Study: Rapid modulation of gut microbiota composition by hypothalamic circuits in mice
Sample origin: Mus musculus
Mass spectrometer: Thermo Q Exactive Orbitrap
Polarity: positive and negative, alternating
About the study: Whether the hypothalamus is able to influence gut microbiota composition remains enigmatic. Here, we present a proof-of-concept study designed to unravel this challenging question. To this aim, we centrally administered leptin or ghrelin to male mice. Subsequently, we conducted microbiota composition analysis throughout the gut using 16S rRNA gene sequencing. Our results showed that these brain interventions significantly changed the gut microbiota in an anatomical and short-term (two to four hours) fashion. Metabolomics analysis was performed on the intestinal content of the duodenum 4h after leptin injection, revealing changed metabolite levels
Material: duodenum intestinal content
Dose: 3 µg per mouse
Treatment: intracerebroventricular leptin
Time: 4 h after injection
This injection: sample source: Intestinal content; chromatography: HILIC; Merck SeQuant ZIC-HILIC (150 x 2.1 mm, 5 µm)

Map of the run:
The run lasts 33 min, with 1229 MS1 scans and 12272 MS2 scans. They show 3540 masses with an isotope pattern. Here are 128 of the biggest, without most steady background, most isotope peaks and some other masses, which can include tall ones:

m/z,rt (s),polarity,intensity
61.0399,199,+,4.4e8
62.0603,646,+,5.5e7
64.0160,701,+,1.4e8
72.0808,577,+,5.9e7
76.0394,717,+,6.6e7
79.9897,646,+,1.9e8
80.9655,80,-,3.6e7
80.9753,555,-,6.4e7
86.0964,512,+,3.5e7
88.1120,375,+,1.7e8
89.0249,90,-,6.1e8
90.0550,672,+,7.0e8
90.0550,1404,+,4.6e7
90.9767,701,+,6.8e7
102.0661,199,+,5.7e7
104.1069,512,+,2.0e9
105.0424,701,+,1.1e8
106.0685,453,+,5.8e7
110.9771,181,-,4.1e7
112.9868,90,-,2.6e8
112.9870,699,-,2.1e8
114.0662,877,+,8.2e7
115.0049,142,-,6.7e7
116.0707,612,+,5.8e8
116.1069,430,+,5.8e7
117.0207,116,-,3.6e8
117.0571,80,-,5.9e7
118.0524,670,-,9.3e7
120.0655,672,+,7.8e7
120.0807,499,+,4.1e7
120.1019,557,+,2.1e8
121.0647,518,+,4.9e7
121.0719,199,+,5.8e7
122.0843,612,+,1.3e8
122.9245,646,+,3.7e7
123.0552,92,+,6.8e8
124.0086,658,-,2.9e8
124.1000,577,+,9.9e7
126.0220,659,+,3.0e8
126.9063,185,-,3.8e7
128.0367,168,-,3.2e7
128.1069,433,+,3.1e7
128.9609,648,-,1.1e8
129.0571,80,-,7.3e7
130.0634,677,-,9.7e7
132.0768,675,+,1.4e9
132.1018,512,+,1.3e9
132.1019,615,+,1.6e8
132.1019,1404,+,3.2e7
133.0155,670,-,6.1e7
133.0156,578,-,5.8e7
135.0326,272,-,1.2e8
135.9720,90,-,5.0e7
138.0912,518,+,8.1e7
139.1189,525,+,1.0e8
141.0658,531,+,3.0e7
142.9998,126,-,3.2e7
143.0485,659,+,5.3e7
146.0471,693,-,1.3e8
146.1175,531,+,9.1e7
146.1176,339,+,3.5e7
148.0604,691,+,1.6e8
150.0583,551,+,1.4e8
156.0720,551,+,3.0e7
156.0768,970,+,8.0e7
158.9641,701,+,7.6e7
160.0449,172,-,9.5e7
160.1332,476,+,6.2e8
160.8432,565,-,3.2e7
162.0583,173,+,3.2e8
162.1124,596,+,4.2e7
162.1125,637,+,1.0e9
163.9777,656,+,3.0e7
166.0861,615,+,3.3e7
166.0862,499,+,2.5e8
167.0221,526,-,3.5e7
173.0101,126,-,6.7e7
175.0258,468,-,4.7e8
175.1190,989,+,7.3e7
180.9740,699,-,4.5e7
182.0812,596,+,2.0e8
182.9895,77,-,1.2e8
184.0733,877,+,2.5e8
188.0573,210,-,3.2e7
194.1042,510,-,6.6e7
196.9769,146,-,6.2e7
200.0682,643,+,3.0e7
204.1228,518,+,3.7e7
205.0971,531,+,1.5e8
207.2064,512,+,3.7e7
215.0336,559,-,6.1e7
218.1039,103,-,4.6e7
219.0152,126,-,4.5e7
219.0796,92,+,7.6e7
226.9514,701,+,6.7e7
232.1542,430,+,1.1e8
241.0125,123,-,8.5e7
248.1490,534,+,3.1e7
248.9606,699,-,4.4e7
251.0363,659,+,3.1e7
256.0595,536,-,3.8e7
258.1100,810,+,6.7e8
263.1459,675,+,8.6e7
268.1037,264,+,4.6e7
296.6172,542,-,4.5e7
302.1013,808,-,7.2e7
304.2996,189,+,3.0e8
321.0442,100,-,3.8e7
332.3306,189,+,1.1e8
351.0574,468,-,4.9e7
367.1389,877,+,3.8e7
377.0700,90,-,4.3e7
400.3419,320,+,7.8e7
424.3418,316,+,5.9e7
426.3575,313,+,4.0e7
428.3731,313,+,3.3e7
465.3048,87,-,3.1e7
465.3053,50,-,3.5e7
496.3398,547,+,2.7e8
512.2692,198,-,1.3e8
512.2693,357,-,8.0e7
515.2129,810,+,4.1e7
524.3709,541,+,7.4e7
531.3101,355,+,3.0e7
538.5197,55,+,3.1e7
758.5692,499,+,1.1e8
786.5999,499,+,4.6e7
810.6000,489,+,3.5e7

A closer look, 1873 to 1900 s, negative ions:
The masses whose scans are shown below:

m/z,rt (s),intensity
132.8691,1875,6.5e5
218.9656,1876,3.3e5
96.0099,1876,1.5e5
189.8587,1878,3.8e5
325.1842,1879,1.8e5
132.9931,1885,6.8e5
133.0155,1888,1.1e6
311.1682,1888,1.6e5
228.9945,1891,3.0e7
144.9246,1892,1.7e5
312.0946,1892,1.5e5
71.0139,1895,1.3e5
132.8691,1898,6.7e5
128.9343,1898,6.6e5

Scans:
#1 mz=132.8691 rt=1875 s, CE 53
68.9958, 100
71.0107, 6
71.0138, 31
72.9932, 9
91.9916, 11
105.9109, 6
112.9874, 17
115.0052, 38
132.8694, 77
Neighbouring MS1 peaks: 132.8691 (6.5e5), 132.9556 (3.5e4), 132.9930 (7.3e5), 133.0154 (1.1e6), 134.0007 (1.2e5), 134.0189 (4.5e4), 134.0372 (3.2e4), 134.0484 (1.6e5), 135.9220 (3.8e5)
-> Unknown. The spectrum may be mixed.

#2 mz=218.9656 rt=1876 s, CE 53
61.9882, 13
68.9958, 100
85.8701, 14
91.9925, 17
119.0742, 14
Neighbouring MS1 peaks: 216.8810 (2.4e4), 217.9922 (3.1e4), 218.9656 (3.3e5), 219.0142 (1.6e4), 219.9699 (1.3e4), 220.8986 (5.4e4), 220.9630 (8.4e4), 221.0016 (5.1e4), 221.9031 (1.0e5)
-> Best ion formula, uncertain: C3H2ClF6O2-. A better scan would help confirm this. (p = 0.83).
Peak formulas, by exact mass: 68.9958 = CF3-

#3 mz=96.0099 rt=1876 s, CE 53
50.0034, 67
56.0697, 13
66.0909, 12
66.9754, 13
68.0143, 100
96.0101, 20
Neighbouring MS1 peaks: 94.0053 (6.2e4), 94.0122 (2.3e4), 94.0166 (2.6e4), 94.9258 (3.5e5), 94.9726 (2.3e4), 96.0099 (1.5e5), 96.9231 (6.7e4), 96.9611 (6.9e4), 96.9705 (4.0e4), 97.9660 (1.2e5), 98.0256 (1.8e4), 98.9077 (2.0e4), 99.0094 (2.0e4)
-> Precursor loses CO to 68.0143, CH2O2 to 50.0034. By mass alone: 68.0143 C3H2NO-.

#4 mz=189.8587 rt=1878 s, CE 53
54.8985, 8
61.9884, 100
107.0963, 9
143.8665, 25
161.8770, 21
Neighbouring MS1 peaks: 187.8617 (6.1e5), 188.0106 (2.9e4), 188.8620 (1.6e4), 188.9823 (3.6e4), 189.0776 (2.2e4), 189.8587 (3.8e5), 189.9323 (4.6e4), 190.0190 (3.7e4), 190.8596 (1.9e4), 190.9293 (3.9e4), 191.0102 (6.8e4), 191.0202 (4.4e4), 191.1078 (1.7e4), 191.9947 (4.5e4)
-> Reads as inorganic or metal-containing ion. A better scan would help confirm this. (p = 0.78)

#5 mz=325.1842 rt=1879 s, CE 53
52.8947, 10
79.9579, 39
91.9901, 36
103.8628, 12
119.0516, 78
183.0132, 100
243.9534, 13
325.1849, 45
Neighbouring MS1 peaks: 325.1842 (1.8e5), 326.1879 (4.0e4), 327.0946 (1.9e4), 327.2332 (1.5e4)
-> Ion C18H29O3S-, likely [M-H]- of C18H30O3S; structure open. (p = 0.77). Likely class: Benzene and substituted derivatives.
Chance of each structure for C18H30O3S [M-H]-: 0.07 4-dodecan-3-ylbenzenesulfonic acid, CCCCCCCCCC(CC)c1ccc(S(=O)(=O)O)cc1 | 0.04 4-dodecan-5-ylbenzenesulfonic acid, CCCCCCCC(CCCC)c1ccc(S(=O)(=O)O)cc1 | 0.04 4-dodecan-2-ylbenzenesulfonic acid, CCCCCCCCCCC(C)c1ccc(S(=O)(=O)O)cc1 | 0.04 4-dodecan-4-ylbenzenesulfonic acid, CCCCCCCCC(CCC)c1ccc(S(=O)(=O)O)cc1 | 0.04 4-dodecan-6-ylbenzenesulfonic acid, CCCCCCC(CCCCC)c1ccc(S(=O)(=O)O)cc1 | 0.77 something else
Peak formulas, by exact mass: 183.0132 = C8H7O3S- | 325.1849 = C18H29O3S- precursor

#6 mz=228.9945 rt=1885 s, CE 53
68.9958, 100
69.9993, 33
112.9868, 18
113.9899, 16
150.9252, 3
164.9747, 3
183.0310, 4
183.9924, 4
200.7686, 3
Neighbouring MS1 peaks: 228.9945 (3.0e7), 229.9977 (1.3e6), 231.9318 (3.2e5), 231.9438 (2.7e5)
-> The ion is C4H3F6O4-. (p = 0.96). Likely class: Organooxygen compounds. A better scan would help confirm this.
Peak formulas, by exact mass: 68.9958 = CF3-

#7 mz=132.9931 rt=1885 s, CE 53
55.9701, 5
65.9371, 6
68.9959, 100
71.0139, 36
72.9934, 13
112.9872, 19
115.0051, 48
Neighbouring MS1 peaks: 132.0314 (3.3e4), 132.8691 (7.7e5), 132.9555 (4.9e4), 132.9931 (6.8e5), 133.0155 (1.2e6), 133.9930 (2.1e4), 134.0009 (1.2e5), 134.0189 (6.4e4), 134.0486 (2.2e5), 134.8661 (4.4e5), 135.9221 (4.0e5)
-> By mass alone: 71.0139 C3H3O2-. The spectrum may be mixed.

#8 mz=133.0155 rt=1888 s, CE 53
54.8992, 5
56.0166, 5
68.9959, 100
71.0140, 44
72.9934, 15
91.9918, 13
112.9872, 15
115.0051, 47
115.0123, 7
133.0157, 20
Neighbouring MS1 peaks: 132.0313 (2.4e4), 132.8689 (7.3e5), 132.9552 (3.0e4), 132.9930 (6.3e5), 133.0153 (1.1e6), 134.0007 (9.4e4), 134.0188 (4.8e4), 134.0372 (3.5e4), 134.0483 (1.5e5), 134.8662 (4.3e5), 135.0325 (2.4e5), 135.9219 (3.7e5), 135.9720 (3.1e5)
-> Best ion formula, uncertain: C5HN4O-. A better scan would help confirm this. The spectrum may be mixed.

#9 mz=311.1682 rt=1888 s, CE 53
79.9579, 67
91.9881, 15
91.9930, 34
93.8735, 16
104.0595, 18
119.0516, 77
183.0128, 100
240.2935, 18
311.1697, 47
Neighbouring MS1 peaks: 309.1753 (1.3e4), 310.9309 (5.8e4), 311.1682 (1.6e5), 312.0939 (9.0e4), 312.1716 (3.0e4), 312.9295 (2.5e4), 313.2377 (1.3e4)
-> Ion C17H27O3S-, likely [M-H]- of C17H28O3S; structure open. (p = 0.93). Likely class: Benzene and substituted derivatives. A better scan would help confirm this.
Chance of each structure for C17H28O3S [M-H]-: 0.10 C11-LAS, CCCCCCC(CCCC)c1ccc(S(=O)(=O)O)cc1 | 0.06 4-undecan-3-ylbenzenesulfonic acid, CCCCCCCCC(CC)c1ccc(S(=O)(=O)O)cc1 | 0.05 4-undecan-6-ylbenzenesulfonic acid, CCCCCC(CCCCC)c1ccc(S(=O)(=O)O)cc1 | 0.04 4-undecan-4-ylbenzenesulfonic acid, CCCCCCCC(CCC)c1ccc(S(=O)(=O)O)cc1 (in silico) | 0.75 something else
Peak formulas, by exact mass: 183.0128 = C8H7O3S- | 311.1697 = C17H27O3S- precursor

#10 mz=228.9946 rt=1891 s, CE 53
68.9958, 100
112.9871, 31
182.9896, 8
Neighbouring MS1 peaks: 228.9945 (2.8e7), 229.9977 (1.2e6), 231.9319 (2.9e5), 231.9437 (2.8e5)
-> Best ion formula, uncertain: C4H3F6O4-. (p = 0.84).
Peak formulas, by exact mass: 68.9958 = CF3- | 182.9896 = C3HF6O2-

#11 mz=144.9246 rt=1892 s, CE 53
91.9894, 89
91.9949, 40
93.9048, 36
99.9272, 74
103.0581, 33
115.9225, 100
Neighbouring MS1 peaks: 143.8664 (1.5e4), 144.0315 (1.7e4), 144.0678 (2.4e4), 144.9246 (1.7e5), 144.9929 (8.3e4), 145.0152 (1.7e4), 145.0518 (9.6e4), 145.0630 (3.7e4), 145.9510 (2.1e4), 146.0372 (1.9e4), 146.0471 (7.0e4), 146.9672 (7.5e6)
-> Reads as inorganic or metal-containing ion. A better scan would help confirm this. (p = 0.78) The spectrum may be mixed.

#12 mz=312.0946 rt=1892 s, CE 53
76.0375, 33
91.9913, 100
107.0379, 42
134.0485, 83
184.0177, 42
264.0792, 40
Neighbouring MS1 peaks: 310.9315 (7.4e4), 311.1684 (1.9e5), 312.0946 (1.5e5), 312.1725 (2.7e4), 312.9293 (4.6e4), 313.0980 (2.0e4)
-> [M+HCOO]- of C10H13N5O4; best candidate, uncertain: Adenosine, Nc1ncnc2c1ncn2C1OC(CO)C(O)C1O. (p = 0.65).
Chance of each structure for C10H13N5O4 [M+HCOO]-: 0.65 Adenosine, Nc1ncnc2c1ncn2C1OC(CO)C(O)C1O | 0.35 something else
Peak formulas, by exact mass: 107.0379 = C6H5NO-• | 134.0485 = C7H6N2O-•

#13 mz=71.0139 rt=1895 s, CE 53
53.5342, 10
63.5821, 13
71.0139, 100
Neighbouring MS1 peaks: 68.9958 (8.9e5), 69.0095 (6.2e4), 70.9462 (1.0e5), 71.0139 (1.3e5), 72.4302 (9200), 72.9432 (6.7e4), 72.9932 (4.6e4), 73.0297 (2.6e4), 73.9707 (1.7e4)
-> The ion is C3H3O2-. A better scan would help confirm this.

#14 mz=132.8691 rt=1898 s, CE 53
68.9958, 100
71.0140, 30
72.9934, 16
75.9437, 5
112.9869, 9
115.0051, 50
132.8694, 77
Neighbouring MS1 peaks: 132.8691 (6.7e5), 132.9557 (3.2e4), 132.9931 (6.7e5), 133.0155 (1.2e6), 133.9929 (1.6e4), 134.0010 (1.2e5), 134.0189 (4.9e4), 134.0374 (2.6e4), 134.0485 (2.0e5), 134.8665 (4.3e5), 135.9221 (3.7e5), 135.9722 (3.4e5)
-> Unassigned. The spectrum may be mixed.

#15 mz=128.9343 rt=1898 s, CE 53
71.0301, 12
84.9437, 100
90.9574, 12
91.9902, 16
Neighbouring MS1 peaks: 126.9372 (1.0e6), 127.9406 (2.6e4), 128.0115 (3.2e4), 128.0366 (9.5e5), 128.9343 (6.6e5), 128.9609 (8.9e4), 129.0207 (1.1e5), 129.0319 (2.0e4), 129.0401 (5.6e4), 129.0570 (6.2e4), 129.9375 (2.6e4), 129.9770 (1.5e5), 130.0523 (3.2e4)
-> Reads as inorganic or metal-containing ion. (p = 0.65)

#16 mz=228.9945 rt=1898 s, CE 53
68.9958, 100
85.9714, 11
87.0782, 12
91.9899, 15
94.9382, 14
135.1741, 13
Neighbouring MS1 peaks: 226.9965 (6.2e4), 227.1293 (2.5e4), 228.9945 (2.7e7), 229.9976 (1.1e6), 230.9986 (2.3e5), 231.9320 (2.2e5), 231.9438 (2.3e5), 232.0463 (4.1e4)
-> The ion is C4H3F6O4-. (p = 0.97). Likely class: Organooxygen compounds. A better scan would help confirm this.
Peak formulas, by exact mass: 68.9958 = CF3-

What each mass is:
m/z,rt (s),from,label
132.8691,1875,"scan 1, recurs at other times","unassigned (perhaps background, or a peak's tail)"
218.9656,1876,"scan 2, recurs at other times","tentatively C3H2ClF6O2- (perhaps background, or a peak's tail)"
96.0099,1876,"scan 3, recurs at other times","unassigned (perhaps background, or a peak's tail)"
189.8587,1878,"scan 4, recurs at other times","probably an inorganic or metal-containing ion (perhaps background, or a peak's tail)"
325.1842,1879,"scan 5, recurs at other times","probably C18H30O3S [M-H]- (perhaps background, or a peak's tail)"
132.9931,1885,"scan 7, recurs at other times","unassigned (perhaps background, or a peak's tail)"
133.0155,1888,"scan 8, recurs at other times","tentatively C5HN4O- (the spectrum may be mixed) (perhaps background, or a peak's tail)"
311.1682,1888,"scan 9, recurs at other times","probably C17H28O3S [M-H]- (perhaps background, or a peak's tail)"
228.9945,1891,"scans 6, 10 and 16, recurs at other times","probably C4H3F6O4- (perhaps background, or a peak's tail)"
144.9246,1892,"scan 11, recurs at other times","probably an inorganic or metal-containing ion (perhaps background, or a peak's tail)"
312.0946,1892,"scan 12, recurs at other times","tentatively Adenosine, C10H13N5O4 [M+HCOO]- (perhaps background, or a peak's tail)"
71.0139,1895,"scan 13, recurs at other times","probably C3H3O2- (perhaps background, or a peak's tail)"
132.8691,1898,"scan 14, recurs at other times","unassigned (perhaps background, or a peak's tail)"
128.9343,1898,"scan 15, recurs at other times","probably an inorganic or metal-containing ion (perhaps background, or a peak's tail)"